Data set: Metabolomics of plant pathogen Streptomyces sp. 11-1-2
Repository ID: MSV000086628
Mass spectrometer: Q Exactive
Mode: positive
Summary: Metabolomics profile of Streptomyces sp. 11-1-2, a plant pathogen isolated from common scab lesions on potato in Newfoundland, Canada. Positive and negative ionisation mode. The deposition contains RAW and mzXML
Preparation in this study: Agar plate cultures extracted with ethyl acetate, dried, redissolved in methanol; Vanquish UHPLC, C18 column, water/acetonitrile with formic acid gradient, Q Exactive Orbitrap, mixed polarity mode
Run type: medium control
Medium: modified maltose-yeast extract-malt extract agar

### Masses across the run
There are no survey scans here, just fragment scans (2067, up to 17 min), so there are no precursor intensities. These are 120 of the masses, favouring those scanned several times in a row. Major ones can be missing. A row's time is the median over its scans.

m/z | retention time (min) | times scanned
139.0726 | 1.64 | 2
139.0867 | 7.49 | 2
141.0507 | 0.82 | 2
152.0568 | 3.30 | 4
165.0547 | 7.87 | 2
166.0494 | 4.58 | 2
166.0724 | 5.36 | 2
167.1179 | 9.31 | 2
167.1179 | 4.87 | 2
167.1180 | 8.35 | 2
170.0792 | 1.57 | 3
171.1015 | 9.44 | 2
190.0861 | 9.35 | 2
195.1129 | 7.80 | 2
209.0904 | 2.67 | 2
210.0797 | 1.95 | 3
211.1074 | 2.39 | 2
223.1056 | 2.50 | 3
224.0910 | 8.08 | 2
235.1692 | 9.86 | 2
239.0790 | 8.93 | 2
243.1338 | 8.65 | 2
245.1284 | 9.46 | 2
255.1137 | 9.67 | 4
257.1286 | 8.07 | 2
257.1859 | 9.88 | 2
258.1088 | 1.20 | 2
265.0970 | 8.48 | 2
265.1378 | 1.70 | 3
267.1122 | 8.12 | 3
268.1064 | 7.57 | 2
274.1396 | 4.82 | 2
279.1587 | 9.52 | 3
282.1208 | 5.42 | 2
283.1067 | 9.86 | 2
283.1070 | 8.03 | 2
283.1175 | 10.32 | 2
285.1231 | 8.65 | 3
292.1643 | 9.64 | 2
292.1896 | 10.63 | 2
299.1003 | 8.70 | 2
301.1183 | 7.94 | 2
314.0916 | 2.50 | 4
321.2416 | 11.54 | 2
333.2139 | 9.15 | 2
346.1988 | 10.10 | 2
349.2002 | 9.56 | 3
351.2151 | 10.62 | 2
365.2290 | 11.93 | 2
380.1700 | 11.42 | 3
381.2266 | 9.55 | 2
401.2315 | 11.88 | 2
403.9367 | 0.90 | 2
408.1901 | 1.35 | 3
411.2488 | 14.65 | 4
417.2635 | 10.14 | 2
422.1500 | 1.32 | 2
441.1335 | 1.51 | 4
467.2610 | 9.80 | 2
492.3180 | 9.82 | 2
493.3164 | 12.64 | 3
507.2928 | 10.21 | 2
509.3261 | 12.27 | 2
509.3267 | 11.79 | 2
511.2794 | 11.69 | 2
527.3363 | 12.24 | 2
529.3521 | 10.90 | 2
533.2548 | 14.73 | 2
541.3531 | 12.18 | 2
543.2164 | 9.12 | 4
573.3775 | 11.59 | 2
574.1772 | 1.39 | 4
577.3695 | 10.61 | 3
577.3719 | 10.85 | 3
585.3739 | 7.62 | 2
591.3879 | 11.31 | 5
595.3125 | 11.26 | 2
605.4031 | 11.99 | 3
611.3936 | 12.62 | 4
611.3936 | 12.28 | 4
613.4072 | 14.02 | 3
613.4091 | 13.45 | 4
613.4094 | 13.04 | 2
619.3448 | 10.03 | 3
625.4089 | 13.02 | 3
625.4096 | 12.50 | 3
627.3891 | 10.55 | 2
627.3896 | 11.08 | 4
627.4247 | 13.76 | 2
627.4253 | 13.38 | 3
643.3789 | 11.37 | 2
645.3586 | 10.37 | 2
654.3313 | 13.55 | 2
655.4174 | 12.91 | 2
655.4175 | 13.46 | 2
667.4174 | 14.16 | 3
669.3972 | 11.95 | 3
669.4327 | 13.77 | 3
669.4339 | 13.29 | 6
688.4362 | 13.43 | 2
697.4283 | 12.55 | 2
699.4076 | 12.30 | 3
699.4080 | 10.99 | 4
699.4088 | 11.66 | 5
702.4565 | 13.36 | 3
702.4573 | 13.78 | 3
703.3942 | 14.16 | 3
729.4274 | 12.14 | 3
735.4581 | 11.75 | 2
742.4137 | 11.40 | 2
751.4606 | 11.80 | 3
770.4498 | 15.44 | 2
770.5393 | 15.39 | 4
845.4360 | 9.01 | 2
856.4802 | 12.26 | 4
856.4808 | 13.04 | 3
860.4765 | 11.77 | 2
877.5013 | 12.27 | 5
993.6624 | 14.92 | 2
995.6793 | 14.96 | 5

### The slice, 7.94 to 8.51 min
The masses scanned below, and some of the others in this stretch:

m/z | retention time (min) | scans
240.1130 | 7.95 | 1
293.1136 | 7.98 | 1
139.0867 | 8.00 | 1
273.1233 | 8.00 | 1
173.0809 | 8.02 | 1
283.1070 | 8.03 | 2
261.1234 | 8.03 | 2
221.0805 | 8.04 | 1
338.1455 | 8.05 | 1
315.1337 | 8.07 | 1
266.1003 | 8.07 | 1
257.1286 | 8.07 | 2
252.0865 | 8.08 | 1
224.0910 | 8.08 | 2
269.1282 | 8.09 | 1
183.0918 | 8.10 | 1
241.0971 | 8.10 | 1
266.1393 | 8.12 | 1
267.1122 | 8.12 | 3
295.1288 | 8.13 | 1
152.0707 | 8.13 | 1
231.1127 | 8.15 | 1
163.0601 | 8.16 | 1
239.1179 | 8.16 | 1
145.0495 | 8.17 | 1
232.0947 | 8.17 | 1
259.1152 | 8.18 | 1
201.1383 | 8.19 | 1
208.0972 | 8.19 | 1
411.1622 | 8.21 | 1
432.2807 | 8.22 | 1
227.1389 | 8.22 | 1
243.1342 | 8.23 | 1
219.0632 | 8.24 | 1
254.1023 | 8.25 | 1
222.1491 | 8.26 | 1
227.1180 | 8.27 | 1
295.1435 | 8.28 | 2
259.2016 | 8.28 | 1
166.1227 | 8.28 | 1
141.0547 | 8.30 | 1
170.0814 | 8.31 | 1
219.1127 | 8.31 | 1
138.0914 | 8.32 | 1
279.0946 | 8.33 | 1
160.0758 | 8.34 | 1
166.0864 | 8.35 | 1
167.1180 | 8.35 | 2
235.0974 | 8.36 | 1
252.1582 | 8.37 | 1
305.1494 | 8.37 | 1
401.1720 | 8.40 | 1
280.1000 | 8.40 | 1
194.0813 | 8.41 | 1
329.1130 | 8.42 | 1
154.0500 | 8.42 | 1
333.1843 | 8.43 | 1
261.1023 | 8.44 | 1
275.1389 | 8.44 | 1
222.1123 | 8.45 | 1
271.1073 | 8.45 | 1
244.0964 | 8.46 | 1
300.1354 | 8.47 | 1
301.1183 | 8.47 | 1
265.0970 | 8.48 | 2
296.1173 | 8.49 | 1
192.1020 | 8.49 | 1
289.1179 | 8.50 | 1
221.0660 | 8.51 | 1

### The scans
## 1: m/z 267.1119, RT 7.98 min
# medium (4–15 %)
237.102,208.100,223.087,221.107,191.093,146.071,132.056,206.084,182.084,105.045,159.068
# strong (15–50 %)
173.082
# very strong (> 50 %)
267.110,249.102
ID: Likely calcium adduct ion: CaC10H19N4O2+.

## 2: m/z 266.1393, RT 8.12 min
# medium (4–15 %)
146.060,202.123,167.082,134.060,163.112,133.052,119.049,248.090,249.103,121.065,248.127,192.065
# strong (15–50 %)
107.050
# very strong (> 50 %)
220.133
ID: Composition C14H20NO4+; not identified further. Class: Organooxygen compounds.
Annotated peaks:
  m/z 107.050 C7H7O+
  m/z 119.049 C8H7O+
  m/z 121.065 C8H9O+
  m/z 134.060 C8H8NO+
  m/z 146.060 C9H8NO+
  m/z 163.112 C11H15O+
  m/z 192.065 C10H10NO3+ (loss of C4H10O)
  m/z 202.123 C13H16NO+ (loss of CH2O2 + H2O)
  m/z 220.133 C13H18NO2+ (loss of CH2O2)

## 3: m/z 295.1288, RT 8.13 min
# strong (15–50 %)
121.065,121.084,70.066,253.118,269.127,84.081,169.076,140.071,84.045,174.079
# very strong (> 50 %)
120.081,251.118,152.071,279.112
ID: Ion C14H19N2O5+, likely [M+H]+ of C14H18N2O5; structure open. Class: Carboxylic acids and derivatives.
Possible structures for C14H18N2O5 [M+H]+ (probability):
  0.10 Glutamylphenylalanine, NC(CCC(=O)NC(Cc1ccccc1)C(=O)O)C(=O)O
  0.07 CC(=O)NC(CO)C(=O)NC(Cc1ccccc1)C(=O)O
  0.83 something else
Annotated peaks:
  m/z 70.066 C4H8N+
  m/z 84.045 C4H6NO+
  m/z 84.081 C5H10N+
  m/z 120.081 C8H10N+
  m/z 121.065 C8H9O+
  m/z 140.071 C7H10NO2+
  m/z 152.071 C8H10NO2+
  m/z 169.076 C11H9N2+
  m/z 174.079 C10H10N2O+•
  m/z 253.118 C12H17N2O4+ (loss of C2H2O)
  m/z 269.127 C13H19NO5+•

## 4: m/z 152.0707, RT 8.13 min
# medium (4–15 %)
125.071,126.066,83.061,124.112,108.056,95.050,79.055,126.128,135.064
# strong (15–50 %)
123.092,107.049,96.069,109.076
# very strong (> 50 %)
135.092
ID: Composition C8H10NO2+; not identified further. Some main peaks are unassigned, so the spectrum may be mixed.

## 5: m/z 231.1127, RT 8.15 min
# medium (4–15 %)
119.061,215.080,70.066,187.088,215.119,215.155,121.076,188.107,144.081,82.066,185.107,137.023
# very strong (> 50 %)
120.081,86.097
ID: Composition C13H15N2O2+; not identified further.
Annotated peaks:
  m/z 70.066 C4H8N+
  m/z 82.066 C5H8N+
  m/z 119.061 C7H7N2+
  m/z 120.081 C8H10N+
  m/z 121.076 C7H9N2+
  m/z 144.081 C10H10N+ (loss of C3H5NO2)
  m/z 185.107 C12H13N2+ (loss of CH2O2)
  m/z 187.088 C11H11N2O+ (loss of C2H4O)
  m/z 188.107 C12H14NO+ (loss of HNCO)

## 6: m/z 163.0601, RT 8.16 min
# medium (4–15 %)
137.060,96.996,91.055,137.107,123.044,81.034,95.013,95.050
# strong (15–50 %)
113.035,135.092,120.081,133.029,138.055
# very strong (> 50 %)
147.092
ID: By mass alone: 95.050 C6H7O+.

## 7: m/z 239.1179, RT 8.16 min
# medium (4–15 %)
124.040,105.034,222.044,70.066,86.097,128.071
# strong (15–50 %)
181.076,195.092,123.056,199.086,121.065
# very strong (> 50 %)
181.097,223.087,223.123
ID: Likely calcium adduct ion: CaC9H19N4O+.

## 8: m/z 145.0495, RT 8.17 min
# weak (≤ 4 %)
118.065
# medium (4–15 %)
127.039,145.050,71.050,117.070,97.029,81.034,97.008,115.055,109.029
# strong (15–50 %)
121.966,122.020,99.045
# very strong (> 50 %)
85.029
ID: Composition C6H9O4+; not identified further.
Annotated peaks:
  m/z 71.050 C4H7O+ (loss of C2H2O3)
  m/z 81.034 C5H5O+ (loss of CH2O2 + H2O)
  m/z 85.029 C4H5O2+ (loss of C2H4O2)
  m/z 97.029 C5H5O2+ (loss of CH4O2)
  m/z 99.045 C5H7O2+ (loss of CH2O2)
  m/z 109.029 C6H5O2+ (loss of 2 H2O)
  m/z 127.039 C6H7O3+ (loss of H2O)
  m/z 145.050 C6H9O4+ precursor

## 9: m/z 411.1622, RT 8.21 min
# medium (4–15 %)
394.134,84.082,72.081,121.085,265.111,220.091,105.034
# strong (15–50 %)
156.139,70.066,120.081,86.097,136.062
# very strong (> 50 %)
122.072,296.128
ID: By mass alone: 156.139 C9H18NO+, 136.062 C5H6N5+, 122.072 C6H8N3+, 120.081 C8H10N+, 86.097 C5H12N+, 72.081 C4H10N+. Commonly read as 136.062 (protonated adenine), 120.081 (phenylalanine immonium), 86.097 (leucine or isoleucine immonium), though other structures fit.

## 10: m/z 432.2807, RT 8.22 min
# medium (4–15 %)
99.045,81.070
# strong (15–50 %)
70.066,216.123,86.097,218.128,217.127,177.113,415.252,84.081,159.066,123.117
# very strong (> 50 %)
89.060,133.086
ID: Ion formula probably C18H42NO10+.
Annotated peaks:
  m/z 70.066 C4H8N+
  m/z 81.070 C6H9+
  m/z 84.081 C5H10N+
  m/z 86.097 C5H12N+
  m/z 89.060 C4H9O2+
  m/z 99.045 C5H7O2+
  m/z 123.117 C9H15+
  m/z 133.086 C6H13O3+
  m/z 159.066 C7H11O4+
  m/z 177.113 C8H17O4+
  m/z 216.123 C10H18NO4+

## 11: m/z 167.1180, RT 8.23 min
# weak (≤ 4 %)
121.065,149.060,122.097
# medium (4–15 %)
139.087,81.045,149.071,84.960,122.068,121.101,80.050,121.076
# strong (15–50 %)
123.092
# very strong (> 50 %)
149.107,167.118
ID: Ion C9H15N2O+, likely [M+H]+ of C9H14N2O; structure open.
Annotated peaks:
  m/z 80.050 C5H6N+ (loss of C4H9NO)
  m/z 81.045 C4H5N2+ (loss of C5H10O)
  m/z 121.076 C7H9N2+ (loss of C2H6O)
  m/z 123.092 C7H11N2+ (loss of C2H4O)
  m/z 139.087 C7H11N2O+ (loss of C2H4)
  m/z 149.107 C9H13N2+ (loss of H2O)
  m/z 167.118 C9H15N2O+ precursor

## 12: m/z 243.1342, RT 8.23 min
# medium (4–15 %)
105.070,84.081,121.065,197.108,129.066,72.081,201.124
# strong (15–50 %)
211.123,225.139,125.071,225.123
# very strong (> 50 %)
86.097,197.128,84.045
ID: Ion C11H19N2O4+, likely [M+H]+ of C11H18N2O4; structure open.
Annotated peaks:
  m/z 72.081 C4H10N+
  m/z 84.045 C4H6NO+
  m/z 84.081 C5H10N+
  m/z 86.097 C5H12N+
  m/z 105.070 C8H9+
  m/z 121.065 C8H9O+
  m/z 125.071 C6H9N2O+
  m/z 129.066 C5H9N2O2+
  m/z 197.128 C10H17N2O2+ (loss of CH2O2)
  m/z 201.124 C9H17N2O3+ (loss of C2H2O)
  m/z 225.123 C11H17N2O3+ (loss of H2O)

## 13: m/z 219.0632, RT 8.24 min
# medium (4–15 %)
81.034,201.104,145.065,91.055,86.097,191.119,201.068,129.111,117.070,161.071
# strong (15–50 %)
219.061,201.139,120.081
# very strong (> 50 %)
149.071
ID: By mass alone: 117.070 C9H9+, 91.055 C7H7+, 86.097 C5H12N+, 81.034 C5H5O+.

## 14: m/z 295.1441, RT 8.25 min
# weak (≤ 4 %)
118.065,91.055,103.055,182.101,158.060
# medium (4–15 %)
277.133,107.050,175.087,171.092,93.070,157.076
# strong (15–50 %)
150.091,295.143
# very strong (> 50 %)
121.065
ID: Ion C18H19N2O2+, likely [M+H]+ of C18H18N2O2; structure open.
Possible structures for C18H18N2O2 [M+H]+ (probability):
  0.22 O=C(CNCCc1ccc(O)cc1)c1c[nH]c2ccccc12 (in silico)
  0.78 something else
Annotated peaks:
  m/z 93.070 C7H9+
  m/z 107.050 C7H7O+
  m/z 121.065 C8H9O+
  m/z 150.091 C9H12NO+
  m/z 157.076 C10H9N2+
  m/z 171.092 C11H11N2+
  m/z 175.087 C10H11N2O+
  m/z 277.133 C18H17N2O+ (loss of H2O)
  m/z 295.143 C18H19N2O2+ precursor

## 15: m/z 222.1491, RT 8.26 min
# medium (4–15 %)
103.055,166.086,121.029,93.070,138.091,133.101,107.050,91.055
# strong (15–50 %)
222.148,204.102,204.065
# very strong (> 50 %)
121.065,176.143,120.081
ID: Composition C13H20NO2+; not identified further.
Annotated peaks:
  m/z 91.055 C7H7+
  m/z 93.070 C7H9+
  m/z 103.055 C8H7+
  m/z 107.050 C7H7O+
  m/z 120.081 C8H10N+
  m/z 121.029 C7H5O2+
  m/z 121.065 C8H9O+
  m/z 133.101 C10H13+ (loss of C3H7NO2)
  m/z 138.091 C8H12NO+ (loss of C5H8O)
  m/z 166.086 C9H12NO2+ (loss of C4H8)
  m/z 176.143 C12H18N+ (loss of CH2O2)
  m/z 222.148 C13H20NO2+ precursor

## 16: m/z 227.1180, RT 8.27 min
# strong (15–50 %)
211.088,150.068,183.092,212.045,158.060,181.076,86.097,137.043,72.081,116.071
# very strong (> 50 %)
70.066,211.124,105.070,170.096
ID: Ion formula probably C14H15N2O+.
Annotated peaks:
  m/z 70.066 C4H8N+
  m/z 72.081 C4H10N+
  m/z 105.070 C8H9+
  m/z 158.060 C10H8NO+ (loss of C4H7N)
  m/z 170.096 C12H12N+ (loss of C2H3NO)
  m/z 181.076 C12H9N2+ (loss of C2H6O)
  m/z 183.092 C12H11N2+ (loss of C2H4O)
  m/z 211.088 C13H11N2O+ (loss of CH4)

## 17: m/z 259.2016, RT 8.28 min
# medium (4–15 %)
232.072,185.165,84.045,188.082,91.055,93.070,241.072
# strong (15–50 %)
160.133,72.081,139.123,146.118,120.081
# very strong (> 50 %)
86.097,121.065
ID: Ion C13H27N2O3+, likely [M+H]+ of C13H26N2O3; structure open.
Annotated peaks:
  m/z 72.081 C4H10N+
  m/z 84.045 C4H6NO+
  m/z 86.097 C5H12N+
  m/z 91.055 C7H7+
  m/z 93.070 C7H9+
  m/z 120.081 C8H10N+
  m/z 121.065 C8H9O+
  m/z 139.123 C8H15N2+
  m/z 146.118 C7H16NO2+
  m/z 160.133 C8H18NO2+ (loss of C5H9NO)
  m/z 185.165 C10H21N2O+ (loss of C3H6O2)

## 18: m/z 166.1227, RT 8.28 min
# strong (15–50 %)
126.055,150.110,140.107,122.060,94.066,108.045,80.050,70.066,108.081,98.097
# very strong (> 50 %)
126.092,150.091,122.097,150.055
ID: Composition C10H16NO+; not identified further.
Annotated peaks:
  m/z 70.066 C4H8N+ (loss of C6H8O)
  m/z 80.050 C5H6N+ (loss of C5H10O)
  m/z 94.066 C6H8N+ (loss of C4H8O)
  m/z 98.097 C6H12N+ (loss of C4H4O)
  m/z 108.045 C6H6NO+ (loss of C4H10)
  m/z 108.081 C7H10N+ (loss of C3H6O)
  m/z 122.060 C7H8NO+ (loss of C3H8)
  m/z 122.097 C8H12N+ (loss of C2H4O)
  m/z 126.092 C7H12NO+ (loss of C3H4)
  m/z 140.107 C8H14NO+ (loss of C2H2)
  m/z 150.091 C9H12NO+ (loss of CH4)

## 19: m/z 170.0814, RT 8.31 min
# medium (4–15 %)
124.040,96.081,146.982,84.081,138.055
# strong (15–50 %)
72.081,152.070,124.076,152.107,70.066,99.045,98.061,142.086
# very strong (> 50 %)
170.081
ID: Composition C8H12NO3+; not identified further.
Annotated peaks:
  m/z 70.066 C4H8N+
  m/z 72.081 C4H10N+ (loss of C4H2O3)
  m/z 84.081 C5H10N+ (loss of C3H2O3)
  m/z 96.081 C6H10N+ (loss of C2H2O3)
  m/z 98.061 C5H8NO+ (loss of C3H4O2)
  m/z 99.045 C5H7O2+ (loss of C3H5NO)
  m/z 124.040 C6H6NO2+ (loss of C2H6O)
  m/z 124.076 C7H10NO+ (loss of CH2O2)
  m/z 138.055 C7H8NO2+ (loss of CH4O)
  m/z 142.086 C7H12NO2+ (loss of CO)
  m/z 152.070 C8H10NO2+ (loss of H2O)
  m/z 170.081 C8H12NO3+ precursor

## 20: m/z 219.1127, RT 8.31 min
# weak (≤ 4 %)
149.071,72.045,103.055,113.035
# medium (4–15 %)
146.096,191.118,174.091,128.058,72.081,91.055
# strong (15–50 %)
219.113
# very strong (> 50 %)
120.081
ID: Composition C12H15N2O2+; not identified further.
Possible structures for C12H14N2O2 [M+H]+ (probability):
  0.46 Cyclo(L-Phe-Ala), CC1NC(=O)C(Cc2ccccc2)NC1=O
  0.54 something else
Annotated peaks:
  m/z 72.081 C4H10N+
  m/z 91.055 C7H7+
  m/z 120.081 C8H10N+ (loss of C4H5NO2)
  m/z 146.096 C10H12N+ (loss of C2H3NO2)
  m/z 174.091 C11H12NO+ (loss of CH3NO)
  m/z 191.118 C11H15N2O+ (loss of CO)
  m/z 219.113 C12H15N2O2+ precursor

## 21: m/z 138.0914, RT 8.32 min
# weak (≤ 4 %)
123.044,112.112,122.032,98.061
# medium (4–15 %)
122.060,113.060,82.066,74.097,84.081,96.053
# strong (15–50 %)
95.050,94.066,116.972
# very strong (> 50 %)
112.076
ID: Composition C8H12NO+; not identified further.
Annotated peaks:
  m/z 82.066 C5H8N+ (loss of C3H4O)
  m/z 84.081 C5H10N+ (loss of C3H2O)
  m/z 94.066 C6H8N+ (loss of C2H4O)
  m/z 95.050 C6H7O+ (loss of C2H5N)
  m/z 112.076 C6H10NO+ (loss of C2H2)
  m/z 122.060 C7H8NO+ (loss of CH4)

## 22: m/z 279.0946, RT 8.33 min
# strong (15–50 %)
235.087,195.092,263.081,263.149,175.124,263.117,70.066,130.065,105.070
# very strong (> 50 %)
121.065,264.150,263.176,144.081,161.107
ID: By mass alone: 121.065 C8H9O+, 70.066 C4H8N+. Commonly read as 70.066 (proline immonium), though other structures fit.

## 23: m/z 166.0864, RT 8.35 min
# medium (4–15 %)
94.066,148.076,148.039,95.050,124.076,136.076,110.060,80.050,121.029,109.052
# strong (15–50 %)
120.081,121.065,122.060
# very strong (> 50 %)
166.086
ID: Composition C9H12NO2+; not identified further.
Annotated peaks:
  m/z 80.050 C5H6N+ (loss of C4H6O2)
  m/z 94.066 C6H8N+ (loss of C3H4O2)
  m/z 95.050 C6H7O+ (loss of C3H5NO)
  m/z 109.052 C6H7NO+•
  m/z 110.060 C6H8NO+ (loss of C3H4O)
  m/z 120.081 C8H10N+ (loss of CH2O2)
  m/z 121.029 C7H5O2+ (loss of C2H7N)
  m/z 121.065 C8H9O+ (loss of CH3NO)
  m/z 122.060 C7H8NO+ (loss of C2H4O)
  m/z 124.076 C7H10NO+ (loss of C2H2O)
  m/z 136.076 C8H10NO+ (loss of CH2O)
  m/z 148.076 C9H10NO+ (loss of H2O)
  m/z 166.086 C9H12NO2+ precursor

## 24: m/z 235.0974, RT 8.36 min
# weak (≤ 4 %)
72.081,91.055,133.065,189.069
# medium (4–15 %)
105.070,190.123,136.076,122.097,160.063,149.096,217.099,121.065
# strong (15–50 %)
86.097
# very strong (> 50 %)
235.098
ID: Mass differences fit C3H2O3 to 149.096. By mass alone: 149.096 C10H13O+, 121.065 C8H9O+, 105.070 C8H9+, 91.055 C7H7+, 86.097 C5H12N+, 72.081 C4H10N+. Commonly read as 86.097 (leucine or isoleucine immonium), though other structures fit.

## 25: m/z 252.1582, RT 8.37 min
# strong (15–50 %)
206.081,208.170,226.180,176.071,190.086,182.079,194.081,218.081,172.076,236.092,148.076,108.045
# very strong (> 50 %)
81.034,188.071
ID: Mass differences fit CO2 to 208.170. By mass alone: 108.045 C6H6NO+, 81.034 C5H5O+.

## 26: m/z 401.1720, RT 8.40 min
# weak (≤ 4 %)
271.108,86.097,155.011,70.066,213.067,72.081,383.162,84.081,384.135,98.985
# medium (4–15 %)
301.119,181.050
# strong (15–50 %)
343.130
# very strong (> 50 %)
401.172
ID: Ion C16H30N2NaO6S+, likely [M+Na]+ of C16H30N2O6S; structure open.
Annotated peaks:
  m/z 70.066 C4H8N+
  m/z 72.081 C4H10N+
  m/z 84.081 C5H10N+
  m/z 86.097 C5H12N+
  m/z 181.050 C9H9O4+
  m/z 271.108 C10H20N2NaO3S+
  m/z 301.119 C11H22N2NaO4S+
  m/z 343.130 C13H24N2NaO5S+ (loss of C3H6O)
  m/z 383.162 C16H28N2NaO5S+ (loss of H2O)
  m/z 401.172 C16H30N2NaO6S+ precursor

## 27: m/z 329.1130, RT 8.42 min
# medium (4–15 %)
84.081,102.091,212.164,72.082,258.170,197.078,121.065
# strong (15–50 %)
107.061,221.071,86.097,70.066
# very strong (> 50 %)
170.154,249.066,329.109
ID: By mass alone: 121.065 C8H9O+, 107.061 C6H7N2+, 102.091 C5H12NO+, 86.097 C5H12N+, 84.081 C5H10N+, 70.066 C4H8N+. Commonly read as 86.097 (leucine or isoleucine immonium), 70.066 (proline immonium), though other structures fit.

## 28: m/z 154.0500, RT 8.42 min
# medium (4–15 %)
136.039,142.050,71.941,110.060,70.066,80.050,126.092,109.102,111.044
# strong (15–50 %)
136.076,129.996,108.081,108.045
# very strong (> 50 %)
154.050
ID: Ion C7H8NO3+, likely [M+H]+ of C7H7NO3; structure open.

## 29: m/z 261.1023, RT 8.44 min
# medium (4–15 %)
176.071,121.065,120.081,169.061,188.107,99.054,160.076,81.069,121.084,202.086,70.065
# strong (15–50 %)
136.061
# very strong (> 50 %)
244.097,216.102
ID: By mass alone: 169.061 C7H9N2O3+, 121.065 C8H9O+, 120.081 C8H10N+.

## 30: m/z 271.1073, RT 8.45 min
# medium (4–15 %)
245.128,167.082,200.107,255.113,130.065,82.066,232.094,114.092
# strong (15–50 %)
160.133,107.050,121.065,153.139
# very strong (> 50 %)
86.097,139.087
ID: Composition C15H15N2O3+; not identified further. This ion alone may not settle the call.

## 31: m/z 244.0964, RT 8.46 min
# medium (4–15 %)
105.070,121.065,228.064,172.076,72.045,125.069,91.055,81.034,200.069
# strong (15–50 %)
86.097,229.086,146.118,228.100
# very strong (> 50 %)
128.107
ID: Tentative formulas, best first: C14H14NO3+, score 0.65. If right, neutral C14H13NO3, [M+H]+. If C14H14NO3+: assigned ions: 172.076 C11H10NO+, 121.065 C8H9O+, 105.070 C8H9+, 91.055 C7H7+, 81.034 C5H5O+, 72.045 C3H6NO+.

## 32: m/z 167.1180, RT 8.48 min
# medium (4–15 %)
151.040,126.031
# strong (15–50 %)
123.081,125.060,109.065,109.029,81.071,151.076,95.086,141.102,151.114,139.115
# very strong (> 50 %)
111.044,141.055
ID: Ion formula probably C9H15N2O+. This spectrum alone may not be enough to confirm it. Some main peaks are unassigned, so the spectrum may be mixed.

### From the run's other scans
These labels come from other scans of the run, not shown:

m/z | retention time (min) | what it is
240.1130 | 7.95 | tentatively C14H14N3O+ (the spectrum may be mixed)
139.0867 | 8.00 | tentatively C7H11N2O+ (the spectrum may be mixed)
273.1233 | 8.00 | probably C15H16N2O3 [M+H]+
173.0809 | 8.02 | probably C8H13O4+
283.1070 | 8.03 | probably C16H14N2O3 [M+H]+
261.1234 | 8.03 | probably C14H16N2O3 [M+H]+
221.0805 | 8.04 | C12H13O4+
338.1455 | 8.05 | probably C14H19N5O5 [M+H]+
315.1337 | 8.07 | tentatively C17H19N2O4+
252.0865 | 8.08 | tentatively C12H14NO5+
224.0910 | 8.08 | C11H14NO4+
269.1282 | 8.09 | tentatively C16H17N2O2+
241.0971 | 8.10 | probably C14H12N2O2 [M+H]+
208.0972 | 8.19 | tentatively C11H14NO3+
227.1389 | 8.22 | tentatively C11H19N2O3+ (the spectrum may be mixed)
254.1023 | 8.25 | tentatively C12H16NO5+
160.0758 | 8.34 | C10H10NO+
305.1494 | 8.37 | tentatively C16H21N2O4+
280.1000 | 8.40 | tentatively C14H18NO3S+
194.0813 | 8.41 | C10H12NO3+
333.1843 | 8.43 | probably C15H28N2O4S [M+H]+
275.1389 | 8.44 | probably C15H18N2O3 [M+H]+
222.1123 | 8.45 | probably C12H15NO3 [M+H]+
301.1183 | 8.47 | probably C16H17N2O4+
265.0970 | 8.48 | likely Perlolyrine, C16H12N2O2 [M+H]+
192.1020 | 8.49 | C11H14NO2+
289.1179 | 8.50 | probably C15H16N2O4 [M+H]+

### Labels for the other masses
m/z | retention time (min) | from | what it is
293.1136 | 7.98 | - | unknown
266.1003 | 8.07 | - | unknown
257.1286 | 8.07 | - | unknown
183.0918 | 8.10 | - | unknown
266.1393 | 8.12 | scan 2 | C14H20NO4+
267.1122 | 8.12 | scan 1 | probably a calcium adduct ion
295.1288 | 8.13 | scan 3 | probably C14H18N2O5 [M+H]+
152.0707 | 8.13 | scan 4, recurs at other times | probably C8H10NO2+ (the spectrum may be mixed) (perhaps background, or a peak's tail)
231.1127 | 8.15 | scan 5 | C13H15N2O2+
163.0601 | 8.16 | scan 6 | unknown
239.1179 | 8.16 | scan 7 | probably a calcium adduct ion
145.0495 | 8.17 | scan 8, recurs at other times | C6H9O4+ (perhaps background, or a peak's tail)
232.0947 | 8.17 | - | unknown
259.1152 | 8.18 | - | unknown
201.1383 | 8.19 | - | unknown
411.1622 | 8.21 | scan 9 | unknown
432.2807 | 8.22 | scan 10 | tentatively C18H42NO10+
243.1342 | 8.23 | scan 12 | probably C11H18N2O4 [M+H]+
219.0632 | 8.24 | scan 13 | unknown
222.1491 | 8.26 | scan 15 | C13H20NO2+
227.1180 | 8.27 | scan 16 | tentatively C14H15N2O+
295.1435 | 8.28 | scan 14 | probably C18H18N2O2 [M+H]+
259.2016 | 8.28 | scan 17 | probably C13H26N2O3 [M+H]+
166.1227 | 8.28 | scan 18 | C10H16NO+
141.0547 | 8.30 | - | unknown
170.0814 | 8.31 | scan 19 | C8H12NO3+
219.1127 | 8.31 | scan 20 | C12H15N2O2+
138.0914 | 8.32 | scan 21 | C8H12NO+
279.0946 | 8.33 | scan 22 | unknown
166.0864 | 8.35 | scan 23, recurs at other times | C9H12NO2+ (perhaps background, or a peak's tail)
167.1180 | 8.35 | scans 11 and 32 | probably C9H14N2O [M+H]+
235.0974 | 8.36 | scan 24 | unknown
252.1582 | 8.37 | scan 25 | unknown
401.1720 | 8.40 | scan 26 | probably C16H30N2O6S [M+Na]+
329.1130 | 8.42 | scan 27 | unknown
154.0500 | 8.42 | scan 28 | probably C7H7NO3 [M+H]+
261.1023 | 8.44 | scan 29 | unknown
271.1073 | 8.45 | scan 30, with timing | probably [M+H-H2O]+ of the molecule that gives 289.1179 (C15H16N2O4)
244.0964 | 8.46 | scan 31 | unknown
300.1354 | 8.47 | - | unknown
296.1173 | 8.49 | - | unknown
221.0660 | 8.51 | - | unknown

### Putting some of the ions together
- At 8.50 min, 2 masses probably come from one molecule, C15H16N2O4: 289.1179 [M+H]+ and 271.1073 [M+H-H2O]+.